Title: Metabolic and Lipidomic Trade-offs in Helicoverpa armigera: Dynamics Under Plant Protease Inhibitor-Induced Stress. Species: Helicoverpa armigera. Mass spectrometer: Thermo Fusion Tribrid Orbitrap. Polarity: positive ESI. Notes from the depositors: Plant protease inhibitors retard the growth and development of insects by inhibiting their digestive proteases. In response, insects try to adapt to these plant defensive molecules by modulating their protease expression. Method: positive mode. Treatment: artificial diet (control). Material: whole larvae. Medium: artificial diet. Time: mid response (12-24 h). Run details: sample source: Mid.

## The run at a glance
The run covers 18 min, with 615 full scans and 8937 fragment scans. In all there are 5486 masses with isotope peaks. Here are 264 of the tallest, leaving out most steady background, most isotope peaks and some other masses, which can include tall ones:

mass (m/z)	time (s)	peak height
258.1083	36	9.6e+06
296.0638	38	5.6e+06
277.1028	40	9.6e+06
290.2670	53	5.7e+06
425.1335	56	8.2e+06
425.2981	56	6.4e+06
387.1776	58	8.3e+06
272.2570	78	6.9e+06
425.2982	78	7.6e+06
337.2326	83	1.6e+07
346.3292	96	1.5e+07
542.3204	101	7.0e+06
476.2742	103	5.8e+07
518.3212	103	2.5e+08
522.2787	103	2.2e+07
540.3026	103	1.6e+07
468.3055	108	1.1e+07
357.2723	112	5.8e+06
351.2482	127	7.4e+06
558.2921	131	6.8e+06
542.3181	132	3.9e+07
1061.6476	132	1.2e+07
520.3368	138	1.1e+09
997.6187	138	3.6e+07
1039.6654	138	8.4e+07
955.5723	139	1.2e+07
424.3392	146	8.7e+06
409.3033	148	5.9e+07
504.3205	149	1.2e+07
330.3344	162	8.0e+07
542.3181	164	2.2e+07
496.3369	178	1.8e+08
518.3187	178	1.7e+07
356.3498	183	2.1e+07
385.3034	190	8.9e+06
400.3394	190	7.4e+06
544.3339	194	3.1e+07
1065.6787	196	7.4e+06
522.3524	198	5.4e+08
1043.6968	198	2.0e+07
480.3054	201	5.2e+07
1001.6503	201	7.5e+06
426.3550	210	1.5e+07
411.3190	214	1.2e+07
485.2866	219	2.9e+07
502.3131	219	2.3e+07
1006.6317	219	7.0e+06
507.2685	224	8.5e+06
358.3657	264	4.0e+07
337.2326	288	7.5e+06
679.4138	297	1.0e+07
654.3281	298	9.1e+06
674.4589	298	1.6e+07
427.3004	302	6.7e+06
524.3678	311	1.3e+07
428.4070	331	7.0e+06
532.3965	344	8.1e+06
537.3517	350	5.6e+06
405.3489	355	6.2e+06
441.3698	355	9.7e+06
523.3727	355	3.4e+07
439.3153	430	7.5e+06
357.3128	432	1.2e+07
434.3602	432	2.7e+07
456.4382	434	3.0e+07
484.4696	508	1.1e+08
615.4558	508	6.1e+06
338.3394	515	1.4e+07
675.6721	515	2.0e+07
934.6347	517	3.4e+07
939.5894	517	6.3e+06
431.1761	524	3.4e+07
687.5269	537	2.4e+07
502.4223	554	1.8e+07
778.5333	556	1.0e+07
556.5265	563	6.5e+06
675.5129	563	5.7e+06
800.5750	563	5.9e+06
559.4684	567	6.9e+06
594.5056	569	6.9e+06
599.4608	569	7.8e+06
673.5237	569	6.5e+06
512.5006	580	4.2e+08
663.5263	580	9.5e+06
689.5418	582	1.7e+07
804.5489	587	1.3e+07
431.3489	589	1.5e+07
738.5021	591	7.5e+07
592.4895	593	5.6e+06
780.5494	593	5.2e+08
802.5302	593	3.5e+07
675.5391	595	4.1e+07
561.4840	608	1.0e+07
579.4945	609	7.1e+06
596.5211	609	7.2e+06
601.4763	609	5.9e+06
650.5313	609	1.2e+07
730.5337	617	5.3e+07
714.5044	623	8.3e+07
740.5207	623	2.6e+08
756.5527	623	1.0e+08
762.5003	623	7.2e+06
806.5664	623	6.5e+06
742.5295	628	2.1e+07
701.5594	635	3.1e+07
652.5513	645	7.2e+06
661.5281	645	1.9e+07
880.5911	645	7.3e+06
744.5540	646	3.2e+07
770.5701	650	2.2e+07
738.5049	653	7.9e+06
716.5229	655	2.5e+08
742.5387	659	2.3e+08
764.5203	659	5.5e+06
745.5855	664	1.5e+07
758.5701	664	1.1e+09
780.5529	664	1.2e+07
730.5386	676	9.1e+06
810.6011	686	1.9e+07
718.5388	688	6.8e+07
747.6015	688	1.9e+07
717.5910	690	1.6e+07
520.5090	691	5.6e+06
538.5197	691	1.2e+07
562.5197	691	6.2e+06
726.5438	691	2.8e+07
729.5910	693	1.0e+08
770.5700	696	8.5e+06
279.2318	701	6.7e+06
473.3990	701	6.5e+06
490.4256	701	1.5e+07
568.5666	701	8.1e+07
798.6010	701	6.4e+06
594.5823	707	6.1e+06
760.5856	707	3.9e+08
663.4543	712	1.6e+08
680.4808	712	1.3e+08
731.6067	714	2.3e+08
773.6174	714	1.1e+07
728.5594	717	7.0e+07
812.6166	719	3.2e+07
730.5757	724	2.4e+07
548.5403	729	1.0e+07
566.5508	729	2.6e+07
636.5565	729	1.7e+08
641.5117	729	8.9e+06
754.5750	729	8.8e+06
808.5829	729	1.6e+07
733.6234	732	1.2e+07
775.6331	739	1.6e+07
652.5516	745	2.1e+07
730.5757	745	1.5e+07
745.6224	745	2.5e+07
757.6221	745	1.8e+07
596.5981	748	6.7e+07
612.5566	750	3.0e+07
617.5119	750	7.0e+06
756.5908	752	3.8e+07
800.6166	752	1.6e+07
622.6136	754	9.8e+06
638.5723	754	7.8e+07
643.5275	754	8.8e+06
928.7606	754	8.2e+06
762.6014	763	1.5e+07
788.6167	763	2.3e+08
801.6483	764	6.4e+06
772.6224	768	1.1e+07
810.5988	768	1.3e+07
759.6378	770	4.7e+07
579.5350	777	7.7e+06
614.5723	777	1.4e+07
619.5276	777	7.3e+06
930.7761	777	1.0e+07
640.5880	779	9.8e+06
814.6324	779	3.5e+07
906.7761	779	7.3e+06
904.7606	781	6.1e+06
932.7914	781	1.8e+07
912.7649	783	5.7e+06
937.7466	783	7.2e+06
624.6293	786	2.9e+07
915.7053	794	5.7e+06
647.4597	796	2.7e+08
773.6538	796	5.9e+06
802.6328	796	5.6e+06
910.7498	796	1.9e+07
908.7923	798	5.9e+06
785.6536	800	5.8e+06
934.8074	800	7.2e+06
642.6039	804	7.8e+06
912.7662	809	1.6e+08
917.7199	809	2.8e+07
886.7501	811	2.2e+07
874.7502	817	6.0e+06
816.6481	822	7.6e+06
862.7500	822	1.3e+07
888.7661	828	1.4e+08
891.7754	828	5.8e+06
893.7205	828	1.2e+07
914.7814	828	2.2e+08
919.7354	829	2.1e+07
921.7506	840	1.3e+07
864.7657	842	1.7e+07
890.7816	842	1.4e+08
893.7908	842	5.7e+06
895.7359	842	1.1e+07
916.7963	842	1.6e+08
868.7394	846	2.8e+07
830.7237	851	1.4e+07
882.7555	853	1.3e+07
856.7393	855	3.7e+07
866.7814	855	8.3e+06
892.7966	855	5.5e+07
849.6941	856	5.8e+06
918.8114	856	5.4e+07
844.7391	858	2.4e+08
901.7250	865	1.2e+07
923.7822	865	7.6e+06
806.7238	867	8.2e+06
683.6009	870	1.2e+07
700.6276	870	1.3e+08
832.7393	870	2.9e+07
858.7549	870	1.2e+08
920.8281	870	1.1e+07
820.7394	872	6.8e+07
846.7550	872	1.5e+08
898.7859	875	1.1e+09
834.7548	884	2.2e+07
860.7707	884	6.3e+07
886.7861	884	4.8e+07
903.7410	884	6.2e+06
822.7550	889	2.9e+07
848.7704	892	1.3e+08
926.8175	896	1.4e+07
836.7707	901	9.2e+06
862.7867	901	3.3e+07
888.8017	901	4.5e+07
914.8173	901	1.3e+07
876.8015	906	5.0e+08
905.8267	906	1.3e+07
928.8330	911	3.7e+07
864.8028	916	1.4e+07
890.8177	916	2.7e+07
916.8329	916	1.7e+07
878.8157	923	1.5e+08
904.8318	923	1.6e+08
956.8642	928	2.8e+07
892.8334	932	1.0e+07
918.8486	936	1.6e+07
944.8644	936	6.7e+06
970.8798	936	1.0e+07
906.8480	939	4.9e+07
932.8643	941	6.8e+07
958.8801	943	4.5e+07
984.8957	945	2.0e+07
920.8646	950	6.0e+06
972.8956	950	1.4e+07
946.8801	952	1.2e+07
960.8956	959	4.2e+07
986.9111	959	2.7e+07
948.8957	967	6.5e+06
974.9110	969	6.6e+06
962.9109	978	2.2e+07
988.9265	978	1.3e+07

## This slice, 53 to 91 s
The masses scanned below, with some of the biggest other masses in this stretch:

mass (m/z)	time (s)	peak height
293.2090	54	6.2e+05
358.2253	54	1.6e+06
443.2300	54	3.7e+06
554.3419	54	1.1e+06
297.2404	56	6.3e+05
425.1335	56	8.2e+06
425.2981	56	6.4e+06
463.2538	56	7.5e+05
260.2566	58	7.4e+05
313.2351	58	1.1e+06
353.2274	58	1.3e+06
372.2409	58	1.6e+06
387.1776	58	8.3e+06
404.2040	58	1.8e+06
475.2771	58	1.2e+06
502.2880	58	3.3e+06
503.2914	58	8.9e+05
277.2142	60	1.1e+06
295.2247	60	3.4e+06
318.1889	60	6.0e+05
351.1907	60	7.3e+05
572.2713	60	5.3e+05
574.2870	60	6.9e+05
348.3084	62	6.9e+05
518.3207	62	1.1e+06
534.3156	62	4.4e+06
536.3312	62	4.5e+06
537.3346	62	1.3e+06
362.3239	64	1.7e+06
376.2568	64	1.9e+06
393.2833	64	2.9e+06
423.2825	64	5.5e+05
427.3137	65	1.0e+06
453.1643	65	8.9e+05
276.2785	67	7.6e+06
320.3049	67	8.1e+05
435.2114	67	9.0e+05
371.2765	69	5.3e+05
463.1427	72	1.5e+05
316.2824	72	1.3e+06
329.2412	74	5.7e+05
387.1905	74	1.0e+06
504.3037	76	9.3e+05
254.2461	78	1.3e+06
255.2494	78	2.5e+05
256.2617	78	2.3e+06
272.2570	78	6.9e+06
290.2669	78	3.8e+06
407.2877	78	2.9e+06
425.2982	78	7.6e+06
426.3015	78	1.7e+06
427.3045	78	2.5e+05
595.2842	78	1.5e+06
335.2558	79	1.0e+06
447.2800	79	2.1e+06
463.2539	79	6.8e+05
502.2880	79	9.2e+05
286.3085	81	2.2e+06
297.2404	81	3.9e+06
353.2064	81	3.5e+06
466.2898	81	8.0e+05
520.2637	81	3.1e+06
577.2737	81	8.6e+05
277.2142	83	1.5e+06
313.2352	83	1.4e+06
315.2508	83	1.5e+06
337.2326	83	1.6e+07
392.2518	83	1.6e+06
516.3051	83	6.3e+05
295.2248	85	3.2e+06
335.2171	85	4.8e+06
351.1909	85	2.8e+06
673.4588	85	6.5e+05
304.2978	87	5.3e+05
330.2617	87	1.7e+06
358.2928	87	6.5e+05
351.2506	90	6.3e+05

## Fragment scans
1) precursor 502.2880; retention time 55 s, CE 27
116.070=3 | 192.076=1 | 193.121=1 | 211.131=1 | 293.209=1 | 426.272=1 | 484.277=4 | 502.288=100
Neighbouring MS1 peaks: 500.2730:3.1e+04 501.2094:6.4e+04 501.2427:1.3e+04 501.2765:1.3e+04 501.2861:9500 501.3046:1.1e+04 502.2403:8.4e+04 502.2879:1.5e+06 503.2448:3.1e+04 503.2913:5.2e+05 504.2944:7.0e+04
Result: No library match. Formula candidates: C27H40N3O6+ 0.18; C25H41N3NaO6+ 0.11. Losses from the precursor: H2O to 484.277. Fragments with one fitting formula: 116.070 C5H10NO2+.

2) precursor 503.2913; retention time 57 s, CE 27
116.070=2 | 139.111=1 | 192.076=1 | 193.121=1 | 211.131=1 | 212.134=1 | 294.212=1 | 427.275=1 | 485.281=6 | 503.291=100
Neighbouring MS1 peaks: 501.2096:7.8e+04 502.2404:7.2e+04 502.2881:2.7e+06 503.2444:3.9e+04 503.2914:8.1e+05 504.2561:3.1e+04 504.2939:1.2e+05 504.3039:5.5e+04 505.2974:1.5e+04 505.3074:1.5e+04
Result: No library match. Formula candidates: C28H43N2O4S+ 0.12. Losses from the precursor: H2O to 485.281. Fragments with one fitting formula: 116.070 C5H10NO2+.

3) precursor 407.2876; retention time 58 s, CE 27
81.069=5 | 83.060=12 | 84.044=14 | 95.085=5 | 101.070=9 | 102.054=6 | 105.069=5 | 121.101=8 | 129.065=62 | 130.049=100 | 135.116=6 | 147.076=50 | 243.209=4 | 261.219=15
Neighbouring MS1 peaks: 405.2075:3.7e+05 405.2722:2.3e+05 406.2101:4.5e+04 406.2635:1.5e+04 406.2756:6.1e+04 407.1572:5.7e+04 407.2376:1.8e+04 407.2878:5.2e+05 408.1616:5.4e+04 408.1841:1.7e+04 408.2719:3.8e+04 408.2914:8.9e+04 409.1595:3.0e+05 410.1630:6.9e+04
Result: [M+H]+ of FA 18:3 amide of glutamine, C23H38N2O4; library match, given at the level the spectrum supports. Belongs to N-acyl amide.

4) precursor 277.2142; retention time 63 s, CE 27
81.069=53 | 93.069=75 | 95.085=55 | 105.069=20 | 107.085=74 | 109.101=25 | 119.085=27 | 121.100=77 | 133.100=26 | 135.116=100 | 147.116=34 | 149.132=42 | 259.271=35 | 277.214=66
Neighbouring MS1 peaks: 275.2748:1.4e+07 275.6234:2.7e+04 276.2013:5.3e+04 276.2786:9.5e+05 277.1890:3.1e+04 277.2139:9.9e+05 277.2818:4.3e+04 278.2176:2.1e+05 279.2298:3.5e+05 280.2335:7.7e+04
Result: Ion formula C18H29O2+; adduct and structure open. Likely class: Fatty Acyls.

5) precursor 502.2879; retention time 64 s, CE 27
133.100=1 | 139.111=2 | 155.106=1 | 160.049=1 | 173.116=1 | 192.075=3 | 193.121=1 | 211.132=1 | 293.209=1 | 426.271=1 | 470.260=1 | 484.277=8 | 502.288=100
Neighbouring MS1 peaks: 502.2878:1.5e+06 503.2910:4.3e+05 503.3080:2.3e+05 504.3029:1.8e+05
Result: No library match. Formula candidates: C27H40N3O6+ 0.16; C25H41N3NaO6+ 0.11. Losses from the precursor: H2O to 484.277, CH4O to 470.260. Fragments with one fitting formula: 133.100 C10H13+.

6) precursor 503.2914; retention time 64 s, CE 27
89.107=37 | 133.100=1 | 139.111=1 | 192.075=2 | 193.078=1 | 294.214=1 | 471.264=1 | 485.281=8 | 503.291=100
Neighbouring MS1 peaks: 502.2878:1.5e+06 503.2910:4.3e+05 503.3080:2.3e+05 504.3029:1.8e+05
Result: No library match. No confident formula. Losses from the precursor: H2O to 485.281. Fragments with one fitting formula: 89.107 C4H13N2+.

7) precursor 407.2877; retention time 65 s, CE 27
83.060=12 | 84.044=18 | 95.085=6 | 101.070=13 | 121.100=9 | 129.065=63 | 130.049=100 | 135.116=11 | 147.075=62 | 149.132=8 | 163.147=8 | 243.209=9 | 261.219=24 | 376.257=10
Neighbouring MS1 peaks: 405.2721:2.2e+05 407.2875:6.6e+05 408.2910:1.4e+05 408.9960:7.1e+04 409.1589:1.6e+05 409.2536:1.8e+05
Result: Assigned ions: 147.075 C5H11N2O3+, 130.049 C5H8NO3+, 129.065 C5H9N2O2+. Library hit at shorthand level: FA 18:3 amide of glutamine | C23H38N2O4 | [M+H]+. Double-bond position and branching are not determined.

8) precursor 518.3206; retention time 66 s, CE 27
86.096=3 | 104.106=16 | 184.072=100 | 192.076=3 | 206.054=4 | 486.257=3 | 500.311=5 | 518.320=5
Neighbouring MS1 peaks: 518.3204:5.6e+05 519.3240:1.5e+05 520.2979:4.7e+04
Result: C26H49NO7P+; most likely C26H48NO7P as [M+H]+. No structure assigned. Likely class: Glycerophospholipids.

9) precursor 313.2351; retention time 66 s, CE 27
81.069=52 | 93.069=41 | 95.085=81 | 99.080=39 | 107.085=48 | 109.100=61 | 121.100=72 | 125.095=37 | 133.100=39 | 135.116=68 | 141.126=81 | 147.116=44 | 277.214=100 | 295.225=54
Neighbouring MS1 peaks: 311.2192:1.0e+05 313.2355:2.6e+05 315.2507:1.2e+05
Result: Ion formula C18H33O4+; adduct and structure open. A better scan would help confirm this.

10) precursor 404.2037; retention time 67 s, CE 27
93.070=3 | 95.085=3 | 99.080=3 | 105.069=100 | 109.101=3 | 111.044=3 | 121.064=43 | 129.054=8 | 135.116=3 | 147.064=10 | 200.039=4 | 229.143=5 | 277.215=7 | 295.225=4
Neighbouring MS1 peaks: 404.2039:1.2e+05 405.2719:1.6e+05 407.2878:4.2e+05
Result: C22H30NO6+; most likely C22H26O6 as [M+NH4]+. No structure assigned.
Possible structures for C22H26O6 [M+NH4]+ (probability): Cc1ccc(C2OC3COC(c4ccc(C)cc4)OC3C(C(O)CO)O2)cc1 33%; Cc1ccccc1C1OC2COC(c3ccccc3C)OC2C(C(O)CO)O1 8%; Cc1ccc(C2OCC(C(O)C(O)C3COC(c4ccc(C)cc4)O3)O2)cc1 8%; Cc1ccc(C2OCC(C3OC(c4ccc(C)cc4)OC3C(O)CO)O2)cc1 5%; other 46%

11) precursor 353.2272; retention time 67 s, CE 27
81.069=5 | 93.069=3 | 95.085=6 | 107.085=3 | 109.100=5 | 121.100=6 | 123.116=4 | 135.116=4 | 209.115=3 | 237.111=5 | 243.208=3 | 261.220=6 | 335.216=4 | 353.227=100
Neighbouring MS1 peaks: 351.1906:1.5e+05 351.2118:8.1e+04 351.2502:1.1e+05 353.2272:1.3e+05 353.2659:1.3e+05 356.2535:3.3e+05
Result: Best ion formula, uncertain: C18H34NaO5+. This ion alone may not settle the call.

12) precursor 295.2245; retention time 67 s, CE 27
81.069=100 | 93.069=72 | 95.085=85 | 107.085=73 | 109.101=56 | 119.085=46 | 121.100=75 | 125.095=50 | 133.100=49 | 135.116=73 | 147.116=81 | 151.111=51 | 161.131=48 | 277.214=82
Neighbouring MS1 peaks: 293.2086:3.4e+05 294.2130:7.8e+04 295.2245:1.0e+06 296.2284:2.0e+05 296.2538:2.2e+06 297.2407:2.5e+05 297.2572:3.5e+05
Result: Elutes with scan 9, and together they fit one molecule, C18H32O4, as [M+H]+ there and [M+H-H2O]+ here. So this ion is probably C18H31O3+.

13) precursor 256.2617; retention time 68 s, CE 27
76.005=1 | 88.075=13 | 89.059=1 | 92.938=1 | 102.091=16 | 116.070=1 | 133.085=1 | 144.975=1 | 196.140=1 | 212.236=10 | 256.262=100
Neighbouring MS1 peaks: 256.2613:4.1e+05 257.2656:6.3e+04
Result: Ion formula C16H34NO+; adduct and structure open.
Possible structures for C16H35NO2 [M+H-H2O]+ (probability): Lauryldiethanolamine, CCCCCCCCCCCCN(CCO)CCO 22%; other 78%

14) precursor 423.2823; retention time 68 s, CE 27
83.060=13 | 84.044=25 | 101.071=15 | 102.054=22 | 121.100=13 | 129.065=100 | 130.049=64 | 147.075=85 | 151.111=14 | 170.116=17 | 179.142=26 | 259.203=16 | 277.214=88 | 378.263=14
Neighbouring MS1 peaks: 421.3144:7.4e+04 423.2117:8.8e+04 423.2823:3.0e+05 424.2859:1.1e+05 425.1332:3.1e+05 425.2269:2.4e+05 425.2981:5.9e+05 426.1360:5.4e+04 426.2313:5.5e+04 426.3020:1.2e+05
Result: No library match. Formula candidates: C23H39N2O5+ 0.14. Fragments with one fitting formula: 130.049 C5H8NO3+, 102.054 C4H8NO2+, 101.071 C4H9N2O+, 84.044 C4H6NO+, 83.060 C4H7N2+.

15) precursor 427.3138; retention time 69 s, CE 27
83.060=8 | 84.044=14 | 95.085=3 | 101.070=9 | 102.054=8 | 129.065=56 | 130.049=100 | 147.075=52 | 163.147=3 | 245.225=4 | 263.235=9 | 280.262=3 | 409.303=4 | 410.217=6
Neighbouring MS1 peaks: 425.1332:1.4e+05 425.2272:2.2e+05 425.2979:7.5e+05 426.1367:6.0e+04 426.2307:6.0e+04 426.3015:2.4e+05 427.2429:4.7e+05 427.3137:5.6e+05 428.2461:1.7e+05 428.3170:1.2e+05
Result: Fragments: 147.075 C5H11N2O3+, 130.049 C5H8NO3+, 129.065 C5H9N2O2+. C23H43N2O5+; most likely C23H42N2O5 as [M+H]+. No structure assigned. Likely class: Carboxylic acids and derivatives.

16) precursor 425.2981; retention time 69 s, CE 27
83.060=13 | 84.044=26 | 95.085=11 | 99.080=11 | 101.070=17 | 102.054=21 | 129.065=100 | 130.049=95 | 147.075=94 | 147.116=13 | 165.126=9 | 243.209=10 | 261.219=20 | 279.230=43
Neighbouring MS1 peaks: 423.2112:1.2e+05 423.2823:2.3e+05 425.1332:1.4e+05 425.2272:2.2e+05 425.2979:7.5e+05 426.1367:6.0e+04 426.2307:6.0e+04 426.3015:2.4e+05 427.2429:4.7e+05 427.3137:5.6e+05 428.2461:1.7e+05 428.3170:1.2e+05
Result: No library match. No confident formula. Fragments with one fitting formula: 130.049 C5H8NO3+, 102.054 C4H8NO2+, 101.070 C4H9N2O+, 84.044 C4H6NO+, 83.060 C4H7N2+.

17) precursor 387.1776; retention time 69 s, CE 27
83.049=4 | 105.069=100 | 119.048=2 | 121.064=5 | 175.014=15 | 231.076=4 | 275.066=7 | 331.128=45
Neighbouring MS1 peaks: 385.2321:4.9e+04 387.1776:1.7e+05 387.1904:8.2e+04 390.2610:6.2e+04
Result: Appears at about the same time as scan 10, and together they fit one molecule, C22H26O6, as [M+NH4]+ there and [M+H]+ here. So this ion is probably C22H27O6+.
Possible structures for C22H26O6 [M+H]+ (probability): Cc1ccc(C2OC3COC(c4ccc(C)cc4)OC3C(C(O)CO)O2)cc1 49%; other 51%

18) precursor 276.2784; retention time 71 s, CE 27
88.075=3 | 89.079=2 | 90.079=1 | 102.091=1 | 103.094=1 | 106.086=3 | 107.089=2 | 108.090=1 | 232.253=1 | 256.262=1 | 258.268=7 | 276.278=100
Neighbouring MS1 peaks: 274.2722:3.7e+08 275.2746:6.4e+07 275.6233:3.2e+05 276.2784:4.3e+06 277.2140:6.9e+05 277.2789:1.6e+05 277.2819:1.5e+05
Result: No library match. No confident formula.

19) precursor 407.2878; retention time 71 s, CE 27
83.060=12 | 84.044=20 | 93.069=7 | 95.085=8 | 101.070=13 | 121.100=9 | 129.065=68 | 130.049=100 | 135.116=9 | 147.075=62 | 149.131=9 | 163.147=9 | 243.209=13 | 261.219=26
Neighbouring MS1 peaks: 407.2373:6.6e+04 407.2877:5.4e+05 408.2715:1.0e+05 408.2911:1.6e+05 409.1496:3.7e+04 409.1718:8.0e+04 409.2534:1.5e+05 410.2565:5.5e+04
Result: Best ion formula, uncertain: C28H40P+. May be an in-source fragment. Some main peaks are unassigned, so the spectrum may be mixed.

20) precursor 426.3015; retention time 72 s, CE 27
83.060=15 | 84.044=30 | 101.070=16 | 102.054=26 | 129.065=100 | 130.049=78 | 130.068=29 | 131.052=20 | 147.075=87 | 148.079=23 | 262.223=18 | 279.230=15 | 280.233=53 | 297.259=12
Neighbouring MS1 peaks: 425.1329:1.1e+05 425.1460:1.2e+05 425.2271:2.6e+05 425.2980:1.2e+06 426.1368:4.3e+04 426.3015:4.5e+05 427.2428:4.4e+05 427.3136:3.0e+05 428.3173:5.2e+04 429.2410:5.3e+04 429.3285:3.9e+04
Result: Best ion formula, uncertain: C27H40NO3+. This spectrum alone may not be enough to confirm it. Some main peaks are unassigned, so the spectrum may be mixed.

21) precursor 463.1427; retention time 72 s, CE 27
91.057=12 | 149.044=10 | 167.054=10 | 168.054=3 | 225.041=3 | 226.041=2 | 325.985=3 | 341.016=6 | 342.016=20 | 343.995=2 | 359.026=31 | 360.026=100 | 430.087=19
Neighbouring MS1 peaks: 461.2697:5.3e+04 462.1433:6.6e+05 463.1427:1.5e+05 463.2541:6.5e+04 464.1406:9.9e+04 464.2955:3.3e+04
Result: Likely siloxane background ion. A better scan would help confirm this.

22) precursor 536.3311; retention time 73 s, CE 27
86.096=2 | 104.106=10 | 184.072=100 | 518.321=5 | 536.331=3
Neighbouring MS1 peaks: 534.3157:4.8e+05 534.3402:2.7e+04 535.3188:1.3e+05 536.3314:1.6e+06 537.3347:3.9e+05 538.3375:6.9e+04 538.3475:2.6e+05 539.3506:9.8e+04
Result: Assigned ions: 518.321 C26H49NO7P+, 184.072 C5H15NO4P+, 104.106 C5H14NO+. A weak lead: LPC 18:2;O, C26H50NO8P, [M+H]+.

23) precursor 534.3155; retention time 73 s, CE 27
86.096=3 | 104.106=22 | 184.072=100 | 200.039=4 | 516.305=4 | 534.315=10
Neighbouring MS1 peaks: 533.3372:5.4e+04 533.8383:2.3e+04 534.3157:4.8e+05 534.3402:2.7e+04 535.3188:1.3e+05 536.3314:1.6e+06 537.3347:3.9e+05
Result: Assigned product ions: 184.072 C5H15NO4P+, 104.106 C5H14NO+. Likely the lipid PC 18:2 (C26H48NO8P, [M+H]+).

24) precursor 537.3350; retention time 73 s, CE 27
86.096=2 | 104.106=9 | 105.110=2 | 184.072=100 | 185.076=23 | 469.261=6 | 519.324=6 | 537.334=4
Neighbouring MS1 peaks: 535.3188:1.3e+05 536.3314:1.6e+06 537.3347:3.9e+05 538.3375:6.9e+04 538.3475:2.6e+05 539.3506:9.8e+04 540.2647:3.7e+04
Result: A weak lead: LPC 18:2;O, C26H50NO8P, [M+H]+. What was isolated is the M+1 isotope of that ion.

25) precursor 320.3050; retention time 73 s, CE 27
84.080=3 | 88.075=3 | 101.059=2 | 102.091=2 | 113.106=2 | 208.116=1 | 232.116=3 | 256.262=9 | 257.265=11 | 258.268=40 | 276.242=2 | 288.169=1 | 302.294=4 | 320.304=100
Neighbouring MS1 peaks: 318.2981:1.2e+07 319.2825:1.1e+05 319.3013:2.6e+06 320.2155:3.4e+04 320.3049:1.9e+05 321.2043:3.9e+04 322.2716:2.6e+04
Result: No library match. No confident formula. Fragments with one fitting formula: 88.075 C4H10NO+, 84.080 C5H10N+.

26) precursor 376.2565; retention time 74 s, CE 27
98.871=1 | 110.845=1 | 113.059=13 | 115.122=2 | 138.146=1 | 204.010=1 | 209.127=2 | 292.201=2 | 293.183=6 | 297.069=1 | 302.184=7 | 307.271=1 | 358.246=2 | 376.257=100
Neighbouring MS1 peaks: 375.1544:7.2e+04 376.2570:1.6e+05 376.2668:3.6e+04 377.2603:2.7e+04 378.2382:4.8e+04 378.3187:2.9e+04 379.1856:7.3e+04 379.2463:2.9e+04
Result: Tentatively CC(C)(C)C(=O)Nc1cc(NC(=O)C(C)(C)C)cc(NC(=O)C(C)(C)C)c1 (C21H33N3O3, [M+H]+). A better scan would help confirm this.
Possible structures for C21H33N3O3 [M+H]+ (probability): CC(C)(C)C(=O)Nc1cc(NC(=O)C(C)(C)C)cc(NC(=O)C(C)(C)C)c1 50%; N-[3,5-bis(2-methylbutanoylamino)phenyl]-2-methylbutanamide, CCC(C)C(=O)Nc1cc(NC(=O)C(C)CC)cc(NC(=O)C(C)CC)c1 9%; CC(C)(C)C(=O)Nc1ccc(NC(=O)C(C)(C)C)c(NC(=O)C(C)(C)C)c1 3%; other 38%

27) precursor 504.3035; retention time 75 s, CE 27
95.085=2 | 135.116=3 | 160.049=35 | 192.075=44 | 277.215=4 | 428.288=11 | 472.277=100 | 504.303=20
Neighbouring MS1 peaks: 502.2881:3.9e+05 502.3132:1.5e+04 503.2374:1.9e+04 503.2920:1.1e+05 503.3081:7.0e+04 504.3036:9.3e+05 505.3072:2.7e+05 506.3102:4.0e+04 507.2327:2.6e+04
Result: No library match. Formula candidates: C27H42N3O6+ 0.13. Losses from the precursor: CH4O to 472.277.

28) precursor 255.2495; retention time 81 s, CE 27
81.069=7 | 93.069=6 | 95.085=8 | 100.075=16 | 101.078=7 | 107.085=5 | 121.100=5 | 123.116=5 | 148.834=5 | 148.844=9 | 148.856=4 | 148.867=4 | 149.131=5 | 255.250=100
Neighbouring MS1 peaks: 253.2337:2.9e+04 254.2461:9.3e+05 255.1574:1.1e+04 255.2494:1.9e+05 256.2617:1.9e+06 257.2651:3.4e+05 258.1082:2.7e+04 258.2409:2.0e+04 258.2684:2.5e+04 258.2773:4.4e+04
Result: Best ion formula, uncertain: C16H32NO+. What was isolated is the M+1 isotope of that ion.

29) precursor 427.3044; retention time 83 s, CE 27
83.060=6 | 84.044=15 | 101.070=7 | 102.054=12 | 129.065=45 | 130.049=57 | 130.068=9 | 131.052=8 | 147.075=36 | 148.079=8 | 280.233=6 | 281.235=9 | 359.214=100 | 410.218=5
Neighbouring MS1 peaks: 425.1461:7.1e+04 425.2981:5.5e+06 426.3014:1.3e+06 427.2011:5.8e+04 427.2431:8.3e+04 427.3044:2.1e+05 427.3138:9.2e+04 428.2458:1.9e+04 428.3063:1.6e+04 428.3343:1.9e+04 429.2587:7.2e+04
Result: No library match. No confident formula. Fragments with one fitting formula: 130.049 C5H8NO3+, 102.054 C4H8NO2+, 101.070 C4H9N2O+, 84.044 C4H6NO+, 83.060 C4H7N2+. The spectrum may be mixed.

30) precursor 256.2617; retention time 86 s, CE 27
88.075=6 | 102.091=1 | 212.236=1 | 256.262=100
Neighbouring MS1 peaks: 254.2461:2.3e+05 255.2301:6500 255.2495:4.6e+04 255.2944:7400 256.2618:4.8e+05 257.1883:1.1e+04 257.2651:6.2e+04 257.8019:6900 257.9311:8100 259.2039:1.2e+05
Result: Best ion formula, uncertain: C16H34NO+.
Possible structures for C16H33NO [M+H]+ (probability): Palmitamide, CCCCCCCCCCCCCCCC(N)=O 12%; 4-Dodecylmorpholine, CCCCCCCCCCCCN1CCOCC1 4%; other 84%

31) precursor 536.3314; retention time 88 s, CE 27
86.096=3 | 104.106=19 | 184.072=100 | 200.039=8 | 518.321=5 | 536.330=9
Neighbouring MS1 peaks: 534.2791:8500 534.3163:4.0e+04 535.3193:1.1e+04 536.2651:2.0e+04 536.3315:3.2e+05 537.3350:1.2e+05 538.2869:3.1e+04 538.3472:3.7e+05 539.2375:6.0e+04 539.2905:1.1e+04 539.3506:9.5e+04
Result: Peaks explained: 518.321 C26H49NO7P+, 184.072 C5H15NO4P+, 104.106 C5H14NO+. A weak lead: LPC 18:2;O, C26H50NO8P, [M+H]+.

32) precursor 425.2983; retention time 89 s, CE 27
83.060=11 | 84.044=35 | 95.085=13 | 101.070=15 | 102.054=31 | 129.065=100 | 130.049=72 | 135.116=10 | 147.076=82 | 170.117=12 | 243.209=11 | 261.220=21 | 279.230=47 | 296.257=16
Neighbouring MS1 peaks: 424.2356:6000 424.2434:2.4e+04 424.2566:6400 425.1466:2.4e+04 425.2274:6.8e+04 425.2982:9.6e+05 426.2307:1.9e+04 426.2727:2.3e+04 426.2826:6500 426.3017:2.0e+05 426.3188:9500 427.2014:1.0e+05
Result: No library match. No confident formula. Fragments with one fitting formula: 130.049 C5H8NO3+, 102.054 C4H8NO2+, 101.070 C4H9N2O+, 95.085 C7H11+, 84.044 C4H6NO+.

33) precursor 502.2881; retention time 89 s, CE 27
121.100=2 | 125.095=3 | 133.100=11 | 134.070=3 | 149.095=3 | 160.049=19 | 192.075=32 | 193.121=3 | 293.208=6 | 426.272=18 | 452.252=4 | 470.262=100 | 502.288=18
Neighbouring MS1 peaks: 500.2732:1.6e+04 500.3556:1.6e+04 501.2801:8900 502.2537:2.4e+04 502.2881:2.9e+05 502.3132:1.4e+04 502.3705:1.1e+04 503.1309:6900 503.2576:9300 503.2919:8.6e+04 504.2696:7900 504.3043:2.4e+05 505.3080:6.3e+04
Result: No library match. No confident formula. Losses from the precursor: CH4O to 470.262. Fragments with one fitting formula: 133.100 C10H13+.

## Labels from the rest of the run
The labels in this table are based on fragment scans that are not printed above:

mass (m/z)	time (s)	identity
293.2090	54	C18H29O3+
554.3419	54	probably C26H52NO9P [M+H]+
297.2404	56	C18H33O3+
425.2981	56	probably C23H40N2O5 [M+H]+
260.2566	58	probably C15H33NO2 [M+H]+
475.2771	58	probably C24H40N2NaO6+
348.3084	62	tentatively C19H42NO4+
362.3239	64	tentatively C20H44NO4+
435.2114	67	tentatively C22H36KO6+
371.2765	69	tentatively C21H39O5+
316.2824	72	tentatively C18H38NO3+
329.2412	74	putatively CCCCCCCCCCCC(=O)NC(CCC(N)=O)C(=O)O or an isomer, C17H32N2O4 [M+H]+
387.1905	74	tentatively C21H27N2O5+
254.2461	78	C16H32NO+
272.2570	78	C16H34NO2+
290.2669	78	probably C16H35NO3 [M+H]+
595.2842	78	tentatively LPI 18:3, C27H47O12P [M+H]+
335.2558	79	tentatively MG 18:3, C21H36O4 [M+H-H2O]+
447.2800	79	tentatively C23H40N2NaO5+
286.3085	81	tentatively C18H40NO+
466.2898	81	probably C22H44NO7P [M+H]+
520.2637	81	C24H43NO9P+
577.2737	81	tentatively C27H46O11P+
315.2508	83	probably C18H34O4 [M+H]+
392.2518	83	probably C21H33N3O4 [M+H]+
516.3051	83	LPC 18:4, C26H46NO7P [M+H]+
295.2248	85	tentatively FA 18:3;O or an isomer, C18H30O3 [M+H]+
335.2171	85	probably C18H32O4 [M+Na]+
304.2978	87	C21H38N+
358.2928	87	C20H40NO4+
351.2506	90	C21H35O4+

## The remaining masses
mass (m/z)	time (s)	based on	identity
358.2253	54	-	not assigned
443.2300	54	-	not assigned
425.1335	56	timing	probably [M+K]+ of the molecule that gives 404.2040 (C22H26O6)
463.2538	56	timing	probably [M+K]+ of the molecule that gives 425.2981 (C23H40N2O5)
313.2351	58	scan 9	probably C18H33O4+
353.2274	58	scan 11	tentatively C18H34NaO5+
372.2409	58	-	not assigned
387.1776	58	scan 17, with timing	probably [M+H]+ of the molecule that gives 404.2040 (C22H26O6)
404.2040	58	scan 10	probably C22H26O6 [M+NH4]+
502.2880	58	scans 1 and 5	not assigned
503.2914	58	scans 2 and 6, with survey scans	probably an isotope peak of 502.2880
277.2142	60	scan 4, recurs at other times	C18H29O2+ (perhaps background, or a peak's tail)
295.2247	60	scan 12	tentatively C18H31O3+
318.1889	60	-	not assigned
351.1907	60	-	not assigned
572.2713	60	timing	probably [M+K]+ of the molecule that gives 534.3156 (likely PC 18:2)
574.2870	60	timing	probably [M+K]+ of the molecule that gives 536.3312 (tentatively LPC 18:2;O)
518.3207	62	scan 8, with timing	probably [M+H-H2O]+ of the molecule that gives 536.3312 (tentatively LPC 18:2;O)
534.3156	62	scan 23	likely PC 18:2, C26H48NO8P [M+H]+
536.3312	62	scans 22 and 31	tentatively LPC 18:2;O, C26H50NO8P [M+H]+
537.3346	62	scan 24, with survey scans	probably an isotope peak of 536.3312
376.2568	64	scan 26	tentatively CC(C)(C)C(=O)Nc1cc(NC(=O)C(C)(C)C)cc(NC(=O)C(C)(C)C)c1, C21H33N3O3 [M+H]+, usually a lab contaminant
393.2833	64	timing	probably [M+NH4]+ of the molecule that gives 376.2568 (C21H33N3O3), usually a lab contaminant
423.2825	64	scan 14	not assigned
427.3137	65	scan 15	probably C23H42N2O5 [M+H]+
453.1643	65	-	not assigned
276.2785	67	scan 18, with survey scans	probably an isotope peak of 274.2722
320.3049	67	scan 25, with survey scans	probably an isotope peak of 318.2979
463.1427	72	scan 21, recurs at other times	probably a siloxane background ion (perhaps background, or a peak's tail)
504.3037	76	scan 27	not assigned
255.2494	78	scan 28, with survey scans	probably an isotope peak of 254.2461
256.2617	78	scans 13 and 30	C16H34NO+
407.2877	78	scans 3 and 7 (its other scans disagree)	putatively FA 18:3 amide of glutamine, C23H38N2O4 [M+H]+
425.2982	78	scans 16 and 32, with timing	probably [M+H]+ of the molecule that gives 447.2800 (tentatively C23H40N2O5)
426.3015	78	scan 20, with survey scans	probably an isotope peak of 425.2982, and not the ion that its scan alone suggests
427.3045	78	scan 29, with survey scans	probably an isotope peak of 425.2982
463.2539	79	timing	probably [M+K]+ of the molecule that gives 447.2800 (tentatively C23H40N2O5)
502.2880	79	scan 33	not assigned
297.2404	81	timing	probably [M+H-H2O]+ of the molecule that gives 315.2508 (C18H34O4)
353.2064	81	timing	probably [M+K]+ of the molecule that gives 315.2508 (C18H34O4)
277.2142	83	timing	probably [M+H-H2O]+ of the molecule that gives 295.2248 (tentatively FA 18:3;O or an isomer)
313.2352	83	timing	probably [M+H]+ of the molecule that gives 335.2171 (C18H32O4)
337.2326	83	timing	probably [M+Na]+ of the molecule that gives 315.2508 (C18H34O4)
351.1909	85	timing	probably [M+K]+ of the molecule that gives 335.2171 (C18H32O4)
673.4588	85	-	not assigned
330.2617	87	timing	probably [M+NH4]+ of the molecule that gives 335.2171 (C18H32O4)

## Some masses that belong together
- At 56 s, 2 masses probably come from one molecule, C23H40N2O5: 425.2981 [M+H]+ and 463.2538 [M+K]+.
- At 58 s, 3 masses probably come from one molecule, C22H26O6: 404.2040 [M+NH4]+, 387.1776 [M+H]+ and 425.1335 [M+K]+.
- At 62 s, 2 masses probably come from one molecule, likely PC 18:2 (C26H48NO8P): 534.3156 [M+H]+ and 572.2713 [M+K]+.
- At 62 s, 3 masses probably come from one molecule, tentatively LPC 18:2;O (C26H50NO8P): 536.3312 [M+H]+, 574.2870 [M+K]+ and 518.3207 [M+H-H2O]+.
- At 64 s, 2 masses probably come from one molecule, tentatively CC(C)(C)C(=O)Nc1cc(NC(=O)C(C)(C)C)cc(NC(=O)C(C)(C)C)c1 (C21H33N3O3), usually a lab contaminant: 376.2568 [M+H]+ and 393.2833 [M+NH4]+.
- At 79 s, 3 masses probably come from one molecule, C23H40N2O5: 447.2800 [M+Na]+, 425.2982 [M+H]+ and 463.2539 [M+K]+.
- At 83 s, 4 masses probably come from one molecule, C18H34O4: 315.2508 [M+H]+, 337.2326 [M+Na]+, 353.2064 [M+K]+ and 297.2404 [M+H-H2O]+.
- At 85 s, 2 masses probably come from one molecule, tentatively FA 18:3;O or an isomer (C18H30O3): 295.2248 [M+H]+ and 277.2142 [M+H-H2O]+.
- At 85 s, 4 masses probably come from one molecule, C18H32O4: 335.2171 [M+Na]+, 313.2352 [M+H]+, 330.2617 [M+NH4]+ and 351.1909 [M+K]+.